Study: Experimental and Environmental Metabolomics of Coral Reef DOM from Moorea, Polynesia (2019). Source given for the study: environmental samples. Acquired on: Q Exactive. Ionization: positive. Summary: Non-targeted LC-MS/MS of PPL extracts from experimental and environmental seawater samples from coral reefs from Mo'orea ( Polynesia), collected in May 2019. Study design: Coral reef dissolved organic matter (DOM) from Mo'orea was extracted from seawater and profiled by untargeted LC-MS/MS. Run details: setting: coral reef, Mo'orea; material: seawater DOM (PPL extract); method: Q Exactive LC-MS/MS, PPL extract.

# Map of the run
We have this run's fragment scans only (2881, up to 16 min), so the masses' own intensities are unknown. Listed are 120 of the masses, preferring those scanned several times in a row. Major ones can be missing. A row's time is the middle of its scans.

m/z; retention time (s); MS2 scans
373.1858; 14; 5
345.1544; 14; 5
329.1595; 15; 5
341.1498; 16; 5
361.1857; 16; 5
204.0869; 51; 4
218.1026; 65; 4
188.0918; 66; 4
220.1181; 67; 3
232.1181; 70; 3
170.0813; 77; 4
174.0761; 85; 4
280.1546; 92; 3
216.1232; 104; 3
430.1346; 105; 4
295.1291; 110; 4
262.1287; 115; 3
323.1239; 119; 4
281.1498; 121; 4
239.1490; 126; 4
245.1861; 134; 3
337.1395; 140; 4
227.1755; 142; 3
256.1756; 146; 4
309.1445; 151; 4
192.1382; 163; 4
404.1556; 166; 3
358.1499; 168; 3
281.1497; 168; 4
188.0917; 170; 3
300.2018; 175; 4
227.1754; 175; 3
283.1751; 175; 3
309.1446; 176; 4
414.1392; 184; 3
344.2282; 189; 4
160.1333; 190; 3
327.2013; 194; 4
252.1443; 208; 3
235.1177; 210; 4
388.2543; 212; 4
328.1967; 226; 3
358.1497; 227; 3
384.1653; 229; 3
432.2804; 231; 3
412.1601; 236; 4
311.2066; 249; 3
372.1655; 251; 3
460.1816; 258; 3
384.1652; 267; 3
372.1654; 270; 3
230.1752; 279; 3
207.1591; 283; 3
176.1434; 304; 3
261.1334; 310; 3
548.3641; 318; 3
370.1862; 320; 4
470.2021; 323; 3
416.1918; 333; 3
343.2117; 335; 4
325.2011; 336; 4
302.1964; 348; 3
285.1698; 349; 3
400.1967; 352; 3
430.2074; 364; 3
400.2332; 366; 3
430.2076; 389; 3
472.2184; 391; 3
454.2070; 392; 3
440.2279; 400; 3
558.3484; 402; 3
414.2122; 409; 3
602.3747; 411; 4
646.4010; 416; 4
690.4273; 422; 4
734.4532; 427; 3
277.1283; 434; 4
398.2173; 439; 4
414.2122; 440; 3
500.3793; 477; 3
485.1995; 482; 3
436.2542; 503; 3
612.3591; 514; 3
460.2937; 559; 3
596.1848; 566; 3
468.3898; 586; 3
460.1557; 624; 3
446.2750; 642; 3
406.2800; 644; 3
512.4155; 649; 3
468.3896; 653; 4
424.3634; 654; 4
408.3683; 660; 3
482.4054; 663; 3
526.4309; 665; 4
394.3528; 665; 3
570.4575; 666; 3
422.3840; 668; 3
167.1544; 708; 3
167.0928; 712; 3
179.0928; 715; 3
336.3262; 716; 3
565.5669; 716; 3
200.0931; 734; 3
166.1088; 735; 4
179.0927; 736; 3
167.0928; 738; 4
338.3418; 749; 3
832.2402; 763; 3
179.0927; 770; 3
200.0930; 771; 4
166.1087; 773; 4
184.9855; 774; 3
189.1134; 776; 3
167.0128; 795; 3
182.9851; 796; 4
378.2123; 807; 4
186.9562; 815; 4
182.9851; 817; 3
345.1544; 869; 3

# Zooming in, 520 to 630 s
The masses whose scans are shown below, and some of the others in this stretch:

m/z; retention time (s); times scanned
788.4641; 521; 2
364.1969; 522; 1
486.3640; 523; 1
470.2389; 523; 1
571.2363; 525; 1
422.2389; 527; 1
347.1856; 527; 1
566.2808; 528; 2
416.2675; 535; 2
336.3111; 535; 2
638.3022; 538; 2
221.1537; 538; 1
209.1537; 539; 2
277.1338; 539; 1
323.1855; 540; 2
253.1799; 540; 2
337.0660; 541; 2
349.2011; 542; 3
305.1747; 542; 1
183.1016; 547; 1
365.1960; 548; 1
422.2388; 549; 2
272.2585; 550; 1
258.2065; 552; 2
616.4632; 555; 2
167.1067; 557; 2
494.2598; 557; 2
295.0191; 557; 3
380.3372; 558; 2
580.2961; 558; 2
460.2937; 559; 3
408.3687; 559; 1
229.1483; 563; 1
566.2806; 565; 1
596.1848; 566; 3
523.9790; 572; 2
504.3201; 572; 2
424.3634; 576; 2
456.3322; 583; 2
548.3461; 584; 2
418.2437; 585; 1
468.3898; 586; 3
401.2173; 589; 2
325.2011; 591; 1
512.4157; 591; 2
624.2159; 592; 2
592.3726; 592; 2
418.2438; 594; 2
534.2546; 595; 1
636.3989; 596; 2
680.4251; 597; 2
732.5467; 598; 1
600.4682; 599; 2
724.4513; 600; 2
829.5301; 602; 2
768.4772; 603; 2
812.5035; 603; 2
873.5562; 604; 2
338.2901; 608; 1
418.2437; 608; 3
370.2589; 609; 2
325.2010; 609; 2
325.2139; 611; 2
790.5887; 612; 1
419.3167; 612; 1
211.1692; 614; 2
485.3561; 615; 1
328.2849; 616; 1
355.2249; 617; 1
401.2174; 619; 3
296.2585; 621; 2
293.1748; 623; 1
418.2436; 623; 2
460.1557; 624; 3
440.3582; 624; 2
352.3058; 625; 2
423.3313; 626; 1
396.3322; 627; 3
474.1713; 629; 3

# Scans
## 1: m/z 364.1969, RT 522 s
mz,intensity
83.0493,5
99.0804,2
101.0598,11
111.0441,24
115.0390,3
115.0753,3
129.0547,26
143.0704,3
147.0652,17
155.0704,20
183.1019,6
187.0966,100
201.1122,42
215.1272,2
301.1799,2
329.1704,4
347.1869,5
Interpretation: Likely formula C16H26O8 ([M+NH4]+, ion C16H30NO8+).

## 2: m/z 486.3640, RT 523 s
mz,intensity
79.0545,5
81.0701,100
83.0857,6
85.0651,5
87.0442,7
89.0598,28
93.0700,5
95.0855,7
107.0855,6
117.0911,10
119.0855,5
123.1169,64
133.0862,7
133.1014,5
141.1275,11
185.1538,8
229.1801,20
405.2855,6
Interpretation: Likely formula C23H48O9 ([M+NH4]+, ion C23H52NO9+).

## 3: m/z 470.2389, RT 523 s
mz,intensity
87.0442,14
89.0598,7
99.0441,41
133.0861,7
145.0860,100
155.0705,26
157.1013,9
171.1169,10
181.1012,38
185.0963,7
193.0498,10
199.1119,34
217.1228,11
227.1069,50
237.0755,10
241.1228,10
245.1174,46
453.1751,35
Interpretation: The ion is C23H36NO9+. Class: Prenol lipids.

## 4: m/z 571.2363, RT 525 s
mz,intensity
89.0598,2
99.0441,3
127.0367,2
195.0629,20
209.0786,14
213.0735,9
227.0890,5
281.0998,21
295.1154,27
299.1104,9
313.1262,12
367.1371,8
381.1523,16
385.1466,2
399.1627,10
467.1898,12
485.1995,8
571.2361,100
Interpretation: Likely formula C25H40O13 ([M+Na]+, ion C25H40NaO13+). Class: Carboxylic acids and derivatives.
Chance of each structure for C25H40O13 [M+Na]+:
COC(=O)CC(C)OC(=O)CC(C)OC(=O)CC(C)OC(=O)CC(C)OC(=O)CC(C)OC(=O)CC(C)O (in silico) 8%
CCC(O)C(=O)OC(CC)C(=O)OC(CC)C(=O)OC(CC)C(=O)OC(CC)C(=O)OC(CC)C(=O)OC 5%
other 87%

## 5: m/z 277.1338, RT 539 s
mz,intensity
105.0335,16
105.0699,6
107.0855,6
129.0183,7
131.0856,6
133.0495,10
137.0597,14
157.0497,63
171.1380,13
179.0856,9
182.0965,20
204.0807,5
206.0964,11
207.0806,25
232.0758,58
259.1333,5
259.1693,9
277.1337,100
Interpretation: Neutral losses: C2H7N to 232.0758. Low-mass fragments fit 131.0856 C10H11+, 107.0855 C8H11+, 105.0699 C8H9+.

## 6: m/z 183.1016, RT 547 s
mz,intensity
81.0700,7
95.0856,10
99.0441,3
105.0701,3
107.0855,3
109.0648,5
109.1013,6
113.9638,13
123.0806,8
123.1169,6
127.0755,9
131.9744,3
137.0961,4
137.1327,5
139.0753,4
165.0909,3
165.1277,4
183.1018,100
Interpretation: Neutral losses: H2O to 165.0909, CH2O2 to 137.0961, C2H4O2 to 123.0806, C2H2O3 to 109.1013. The ion is C10H15O3+. May be an in-source fragment.

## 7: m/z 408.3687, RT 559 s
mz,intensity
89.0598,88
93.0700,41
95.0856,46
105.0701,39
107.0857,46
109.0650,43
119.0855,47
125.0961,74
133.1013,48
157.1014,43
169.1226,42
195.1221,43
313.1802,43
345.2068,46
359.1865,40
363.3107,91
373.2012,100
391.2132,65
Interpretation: Neutral losses: C2H7N to 363.3107. Best ion formula, uncertain: C22H50NO5+. Another ion of the same compound would help confirm this.

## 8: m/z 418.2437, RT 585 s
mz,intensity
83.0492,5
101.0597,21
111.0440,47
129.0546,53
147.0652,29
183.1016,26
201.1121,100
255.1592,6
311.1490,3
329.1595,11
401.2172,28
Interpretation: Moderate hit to (AA-BD)2 cylic, O=C1CCCCC(=O)OCCCCOC(=O)CCCCC(=O)OCCCCO1; C20H32O8 as [M+NH4]+. The formula is firmer than the structure.

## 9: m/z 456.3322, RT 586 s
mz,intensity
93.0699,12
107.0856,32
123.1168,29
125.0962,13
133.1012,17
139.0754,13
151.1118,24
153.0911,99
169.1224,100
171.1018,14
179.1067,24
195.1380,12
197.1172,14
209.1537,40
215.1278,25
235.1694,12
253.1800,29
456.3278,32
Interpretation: The ion is C25H46NO6+.

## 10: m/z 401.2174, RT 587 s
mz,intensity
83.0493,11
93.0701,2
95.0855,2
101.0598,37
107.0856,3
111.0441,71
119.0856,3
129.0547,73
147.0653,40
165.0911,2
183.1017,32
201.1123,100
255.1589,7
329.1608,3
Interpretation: The ion is C20H33O8+.

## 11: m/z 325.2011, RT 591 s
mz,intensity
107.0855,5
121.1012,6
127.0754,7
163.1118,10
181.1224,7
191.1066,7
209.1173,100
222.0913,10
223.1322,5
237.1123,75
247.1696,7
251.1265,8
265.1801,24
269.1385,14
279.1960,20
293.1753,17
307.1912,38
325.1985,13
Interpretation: The ion is C18H29O5+.

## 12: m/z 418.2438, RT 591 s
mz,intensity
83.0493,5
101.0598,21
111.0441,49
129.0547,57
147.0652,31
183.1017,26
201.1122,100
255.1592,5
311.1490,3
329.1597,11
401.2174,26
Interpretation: Tentative: (AA-BD)2 cylic (C20H32O8, [M+NH4]+), O=C1CCCCC(=O)OCCCCOC(=O)CCCCC(=O)OCCCCO1, or a close isomer.

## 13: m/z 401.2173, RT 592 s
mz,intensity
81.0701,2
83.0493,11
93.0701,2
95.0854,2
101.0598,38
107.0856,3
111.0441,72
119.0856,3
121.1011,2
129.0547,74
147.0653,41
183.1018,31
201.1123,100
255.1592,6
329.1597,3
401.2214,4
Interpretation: The ion is C20H33O8+. Class: Carboxylic acids and derivatives.

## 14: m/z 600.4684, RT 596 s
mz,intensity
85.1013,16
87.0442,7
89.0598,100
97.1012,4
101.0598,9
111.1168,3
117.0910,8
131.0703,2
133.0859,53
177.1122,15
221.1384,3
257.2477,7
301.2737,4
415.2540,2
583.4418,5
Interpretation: Likely formula C30H62O10 ([M+NH4]+, ion C30H66NO10+). Class: Organooxygen compounds.
Chance of each structure for C30H62O10 [M+NH4]+:
CCCCCCCCCCOCC(C)OCC(C)OCCOCCOCCOCCOCCOCCOCCO 51%
Polidocanol, CCCCCCCCCCCCOCCOCCOCCOCCOCCOCCOCCOCCOCCO 3%
other 46%

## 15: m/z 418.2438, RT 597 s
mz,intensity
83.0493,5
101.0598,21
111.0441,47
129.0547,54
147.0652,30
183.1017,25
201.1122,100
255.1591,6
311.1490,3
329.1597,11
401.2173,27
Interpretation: C20H32O8, [M+NH4]+: (AA-BD)2 cylic or an isomer (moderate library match). O=C1CCCCC(=O)OCCCCOC(=O)CCCCC(=O)OCCCCO1

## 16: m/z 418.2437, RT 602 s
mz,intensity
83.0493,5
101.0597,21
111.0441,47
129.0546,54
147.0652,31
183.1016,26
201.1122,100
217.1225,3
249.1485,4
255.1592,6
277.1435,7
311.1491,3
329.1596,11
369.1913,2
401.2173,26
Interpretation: Level 3: C20H32O8 | [M+NH4]+ | (AA-BD)2 cylic or isomer | C1CCOC(=O)CCCCC(=O)OCCCCOC(=O)CCCCC(=O)OC1

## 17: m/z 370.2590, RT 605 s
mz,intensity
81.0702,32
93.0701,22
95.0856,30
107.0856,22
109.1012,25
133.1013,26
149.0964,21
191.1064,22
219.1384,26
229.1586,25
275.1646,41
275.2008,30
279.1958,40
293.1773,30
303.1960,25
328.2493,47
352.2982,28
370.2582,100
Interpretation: The ion is C20H36NO5+.

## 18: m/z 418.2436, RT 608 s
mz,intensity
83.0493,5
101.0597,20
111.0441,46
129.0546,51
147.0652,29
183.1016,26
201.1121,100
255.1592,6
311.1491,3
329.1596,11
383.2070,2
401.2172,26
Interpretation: C20H32O8, [M+NH4]+: (AA-BD)2 cylic or an isomer (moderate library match). O=C1CCCCC(=O)OCCCCOC(=O)CCCCC(=O)OCCCCO1

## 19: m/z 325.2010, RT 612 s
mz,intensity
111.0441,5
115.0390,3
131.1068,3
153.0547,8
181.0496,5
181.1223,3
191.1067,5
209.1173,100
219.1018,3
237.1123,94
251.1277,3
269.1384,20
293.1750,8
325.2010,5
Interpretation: Best ion formula, uncertain: C18H29O5+.

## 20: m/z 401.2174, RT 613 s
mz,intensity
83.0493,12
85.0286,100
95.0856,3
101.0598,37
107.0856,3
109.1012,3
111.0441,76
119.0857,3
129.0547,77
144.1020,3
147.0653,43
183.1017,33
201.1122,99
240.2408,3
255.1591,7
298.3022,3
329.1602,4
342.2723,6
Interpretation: The ion is C20H33O8+.

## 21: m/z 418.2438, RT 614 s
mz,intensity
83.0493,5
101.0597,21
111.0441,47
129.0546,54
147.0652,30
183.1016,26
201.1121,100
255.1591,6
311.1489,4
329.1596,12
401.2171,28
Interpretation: Formula C20H32O8, ion [M+NH4]+. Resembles (AA-BD)2 cylic (O=C1CCCCC(=O)OCCCCOC(=O)CCCCC(=O)OCCCCO1) but not peak for peak; possibly an isomer.

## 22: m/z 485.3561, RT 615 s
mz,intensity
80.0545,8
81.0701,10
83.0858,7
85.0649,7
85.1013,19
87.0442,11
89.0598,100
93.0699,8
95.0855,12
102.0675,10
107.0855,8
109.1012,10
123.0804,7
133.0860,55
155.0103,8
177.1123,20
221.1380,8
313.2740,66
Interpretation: Low-mass fragments fit 133.0860 C6H13O3+, 95.0855 C7H11+, 89.0598 C4H9O2+, 87.0442 C4H7O2+, 85.1013 C6H13+.

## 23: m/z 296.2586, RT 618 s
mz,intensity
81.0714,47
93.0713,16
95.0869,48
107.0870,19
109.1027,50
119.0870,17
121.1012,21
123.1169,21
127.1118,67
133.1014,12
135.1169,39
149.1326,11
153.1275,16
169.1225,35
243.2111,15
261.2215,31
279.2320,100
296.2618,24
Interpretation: The ion is C18H34NO2+.

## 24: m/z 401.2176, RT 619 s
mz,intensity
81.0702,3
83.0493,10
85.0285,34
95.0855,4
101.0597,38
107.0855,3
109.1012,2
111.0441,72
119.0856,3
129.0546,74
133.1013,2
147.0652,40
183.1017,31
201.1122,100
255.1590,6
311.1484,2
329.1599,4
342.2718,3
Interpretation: The ion is C20H33O8+. Class: Carboxylic acids and derivatives.

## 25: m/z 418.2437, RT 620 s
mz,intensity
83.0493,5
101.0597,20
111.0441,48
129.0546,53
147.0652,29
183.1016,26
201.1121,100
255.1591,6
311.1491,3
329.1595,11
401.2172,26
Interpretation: Tentative: (AA-BD)2 cylic (C20H32O8, [M+NH4]+), O=C1CCCCC(=O)OCCCCOC(=O)CCCCC(=O)OCCCCO1, or a close isomer.

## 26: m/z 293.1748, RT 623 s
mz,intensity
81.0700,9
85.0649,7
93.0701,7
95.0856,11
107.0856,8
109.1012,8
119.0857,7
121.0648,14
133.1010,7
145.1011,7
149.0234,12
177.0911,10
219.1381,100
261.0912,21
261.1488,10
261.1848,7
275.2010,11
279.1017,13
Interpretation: Likely formula C17H24O4 ([M+H]+, ion C17H25O4+).

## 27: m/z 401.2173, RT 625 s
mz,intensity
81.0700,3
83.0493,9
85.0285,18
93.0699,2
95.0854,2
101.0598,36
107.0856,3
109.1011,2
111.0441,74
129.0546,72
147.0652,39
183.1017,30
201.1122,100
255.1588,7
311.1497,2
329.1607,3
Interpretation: The ion is C20H33O8+. Class: Carboxylic acids and derivatives.

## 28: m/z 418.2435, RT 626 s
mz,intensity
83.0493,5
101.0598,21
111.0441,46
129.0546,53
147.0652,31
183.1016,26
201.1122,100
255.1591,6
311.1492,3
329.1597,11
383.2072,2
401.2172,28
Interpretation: Level 3: C20H32O8 | [M+NH4]+ | (AA-BD)2 cylic or isomer | O=C1CCCCC(=O)OCCCCOC(=O)CCCCC(=O)OCCCCO1

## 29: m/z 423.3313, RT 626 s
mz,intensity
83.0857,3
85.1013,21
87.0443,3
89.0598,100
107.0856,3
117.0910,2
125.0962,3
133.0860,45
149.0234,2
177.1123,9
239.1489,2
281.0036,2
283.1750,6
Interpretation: Tentatively CCCCCCCCCCOCCOCCOCCOCCOCCOCCO or a related isomer (C22H46O7, [M+H]+). Class: Organooxygen compounds.

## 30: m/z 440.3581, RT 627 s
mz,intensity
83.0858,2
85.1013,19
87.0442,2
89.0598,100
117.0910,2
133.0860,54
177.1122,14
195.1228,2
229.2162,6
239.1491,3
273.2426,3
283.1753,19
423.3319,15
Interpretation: Elutes with scan 29, and together they fit one molecule, C22H46O7, as [M+H]+ there and [M+NH4]+ here. The ion is then C22H50NO7+.
Chance of each structure for C22H46O7 [M+NH4]+:
CCCCCCCCCCOCCOCCOCCOCCOCCOCCO 45%
CC(C)CCCCCCCOCCOCCOCCOCCOCCOCCO 6%
other 49%

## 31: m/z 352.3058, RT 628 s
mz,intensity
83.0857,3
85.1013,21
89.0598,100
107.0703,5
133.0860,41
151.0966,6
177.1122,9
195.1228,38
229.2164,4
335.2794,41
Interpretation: Likely formula C18H38O5 ([M+NH4]+, ion C18H42NO5+). Class: Organooxygen compounds.
Chance of each structure for C18H38O5 [M+NH4]+:
2-[2-[2-(2-decoxyethoxy)ethoxy]ethoxy]ethanol, CCCCCCCCCCOCCOCCOCCOCCO 37%
2-[2-[2-[2-(8-methylnonoxy)ethoxy]ethoxy]ethoxy]ethanol, CC(C)CCCCCCCOCCOCCOCCOCCO 5%
other 58%

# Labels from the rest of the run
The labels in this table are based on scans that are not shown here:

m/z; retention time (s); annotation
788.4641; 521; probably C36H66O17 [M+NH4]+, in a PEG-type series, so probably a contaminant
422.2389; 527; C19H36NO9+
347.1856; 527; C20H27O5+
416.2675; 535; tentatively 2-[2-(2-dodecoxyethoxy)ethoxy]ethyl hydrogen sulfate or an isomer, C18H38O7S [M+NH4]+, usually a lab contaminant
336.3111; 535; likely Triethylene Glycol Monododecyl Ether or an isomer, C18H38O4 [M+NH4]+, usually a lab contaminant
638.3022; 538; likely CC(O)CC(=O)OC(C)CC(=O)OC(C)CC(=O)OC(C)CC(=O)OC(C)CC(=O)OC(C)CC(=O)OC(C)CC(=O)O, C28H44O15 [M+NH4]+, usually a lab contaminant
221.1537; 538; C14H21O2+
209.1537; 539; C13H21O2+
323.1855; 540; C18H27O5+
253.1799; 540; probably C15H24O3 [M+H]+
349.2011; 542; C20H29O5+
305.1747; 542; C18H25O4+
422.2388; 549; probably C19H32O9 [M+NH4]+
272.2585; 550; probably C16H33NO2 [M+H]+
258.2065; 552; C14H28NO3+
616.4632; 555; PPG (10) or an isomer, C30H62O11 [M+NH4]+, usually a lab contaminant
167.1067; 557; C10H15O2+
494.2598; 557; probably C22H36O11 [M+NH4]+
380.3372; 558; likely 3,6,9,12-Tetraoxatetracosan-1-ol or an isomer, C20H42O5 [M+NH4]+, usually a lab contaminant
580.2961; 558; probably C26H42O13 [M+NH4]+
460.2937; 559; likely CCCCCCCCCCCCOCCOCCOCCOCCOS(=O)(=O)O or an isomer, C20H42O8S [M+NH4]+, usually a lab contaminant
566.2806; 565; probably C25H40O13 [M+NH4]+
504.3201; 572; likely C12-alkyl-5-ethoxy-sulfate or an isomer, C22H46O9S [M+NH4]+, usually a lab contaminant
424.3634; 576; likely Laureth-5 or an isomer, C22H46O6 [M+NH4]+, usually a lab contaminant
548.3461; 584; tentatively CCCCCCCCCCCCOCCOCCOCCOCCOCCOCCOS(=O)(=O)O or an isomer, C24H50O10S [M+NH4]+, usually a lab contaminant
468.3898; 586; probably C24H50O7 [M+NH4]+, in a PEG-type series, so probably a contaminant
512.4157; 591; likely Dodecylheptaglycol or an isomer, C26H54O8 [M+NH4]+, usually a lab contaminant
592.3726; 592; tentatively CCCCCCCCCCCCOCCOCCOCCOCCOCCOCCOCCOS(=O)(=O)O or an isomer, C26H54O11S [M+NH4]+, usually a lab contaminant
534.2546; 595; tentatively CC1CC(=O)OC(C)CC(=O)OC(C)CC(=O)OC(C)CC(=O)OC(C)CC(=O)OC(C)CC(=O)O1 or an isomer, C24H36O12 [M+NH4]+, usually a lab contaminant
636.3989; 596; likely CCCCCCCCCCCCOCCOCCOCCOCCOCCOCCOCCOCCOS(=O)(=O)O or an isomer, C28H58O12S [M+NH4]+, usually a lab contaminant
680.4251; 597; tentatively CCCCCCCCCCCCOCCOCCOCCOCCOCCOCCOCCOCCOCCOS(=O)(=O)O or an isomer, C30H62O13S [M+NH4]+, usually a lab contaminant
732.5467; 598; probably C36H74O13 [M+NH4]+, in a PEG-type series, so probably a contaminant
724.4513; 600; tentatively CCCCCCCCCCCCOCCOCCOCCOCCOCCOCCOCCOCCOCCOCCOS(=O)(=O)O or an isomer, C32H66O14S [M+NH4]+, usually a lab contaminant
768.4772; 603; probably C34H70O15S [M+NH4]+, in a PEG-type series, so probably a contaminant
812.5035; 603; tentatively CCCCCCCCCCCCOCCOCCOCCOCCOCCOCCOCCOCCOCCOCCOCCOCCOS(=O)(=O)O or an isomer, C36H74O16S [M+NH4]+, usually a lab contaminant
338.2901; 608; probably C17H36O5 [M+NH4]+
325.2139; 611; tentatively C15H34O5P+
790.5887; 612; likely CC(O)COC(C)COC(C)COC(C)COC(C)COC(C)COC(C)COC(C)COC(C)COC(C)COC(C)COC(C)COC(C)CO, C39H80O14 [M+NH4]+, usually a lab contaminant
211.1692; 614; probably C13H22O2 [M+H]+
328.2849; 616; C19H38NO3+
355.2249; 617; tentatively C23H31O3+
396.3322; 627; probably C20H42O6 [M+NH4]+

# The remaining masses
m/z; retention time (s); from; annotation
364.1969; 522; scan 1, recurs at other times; probably C16H26O8 [M+NH4]+ (perhaps background, or a peak's tail)
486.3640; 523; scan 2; probably C23H48O9 [M+NH4]+
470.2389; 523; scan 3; C23H36NO9+
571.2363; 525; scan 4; probably C25H40O13 [M+Na]+
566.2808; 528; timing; probably [M+NH4]+ of the molecule that gives 571.2363 (C25H40O13)
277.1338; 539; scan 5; unknown
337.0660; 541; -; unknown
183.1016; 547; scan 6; C10H15O3+
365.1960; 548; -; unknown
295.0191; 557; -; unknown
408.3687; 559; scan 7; tentatively C22H50NO5+
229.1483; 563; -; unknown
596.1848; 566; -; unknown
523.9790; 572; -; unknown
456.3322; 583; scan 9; C25H46NO6+
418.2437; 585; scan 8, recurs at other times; tentatively (AA-BD)2 cylic or an isomer, C20H32O8 [M+NH4]+, usually a lab contaminant (perhaps background, or a peak's tail)
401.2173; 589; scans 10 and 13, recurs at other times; C20H33O8+ (perhaps background, or a peak's tail)
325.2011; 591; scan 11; C18H29O5+
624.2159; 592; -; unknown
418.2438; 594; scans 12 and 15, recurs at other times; tentatively (AA-BD)2 cylic or an isomer, C20H32O8 [M+NH4]+, usually a lab contaminant (perhaps background, or a peak's tail)
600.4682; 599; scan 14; probably C30H62O10 [M+NH4]+, in a PEG-type series, so probably a contaminant
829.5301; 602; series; probably an ethoxylated polymer, one of a series 44.026 Da apart in neutral mass
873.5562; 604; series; probably an ethoxylated polymer, one of a series 44.026 Da apart in neutral mass
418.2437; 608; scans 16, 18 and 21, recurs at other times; tentatively (AA-BD)2 cylic or an isomer, C20H32O8 [M+NH4]+, usually a lab contaminant (perhaps background, or a peak's tail)
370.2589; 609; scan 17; C20H36NO5+
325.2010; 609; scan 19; tentatively C18H29O5+
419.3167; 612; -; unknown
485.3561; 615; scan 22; unknown
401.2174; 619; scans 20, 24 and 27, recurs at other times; C20H33O8+ (perhaps background, or a peak's tail)
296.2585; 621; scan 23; C18H34NO2+
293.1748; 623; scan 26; probably C17H24O4 [M+H]+
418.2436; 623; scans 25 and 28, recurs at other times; tentatively (AA-BD)2 cylic or an isomer, C20H32O8 [M+NH4]+, usually a lab contaminant (perhaps background, or a peak's tail)
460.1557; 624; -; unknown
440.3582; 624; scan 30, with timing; probably [M+NH4]+ of the molecule that gives 423.3313 (tentatively CCCCCCCCCCOCCOCCOCCOCCOCCOCCO or an isomer), usually a lab contaminant
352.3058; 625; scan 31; probably C18H38O5 [M+NH4]+
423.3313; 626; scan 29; tentatively CCCCCCCCCCOCCOCCOCCOCCOCCOCCO or an isomer, C22H46O7 [M+H]+, usually a lab contaminant
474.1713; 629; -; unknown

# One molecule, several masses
- At 525 s, 2 masses probably come from one molecule, C25H40O13: 571.2363 [M+Na]+ and 566.2808 [M+NH4]+.
- At 626 s, 2 masses probably come from one molecule, tentatively CCCCCCCCCCOCCOCCOCCOCCOCCOCCO or an isomer (C22H46O7), usually a lab contaminant: 423.3313 [M+H]+ and 440.3582 [M+NH4]+.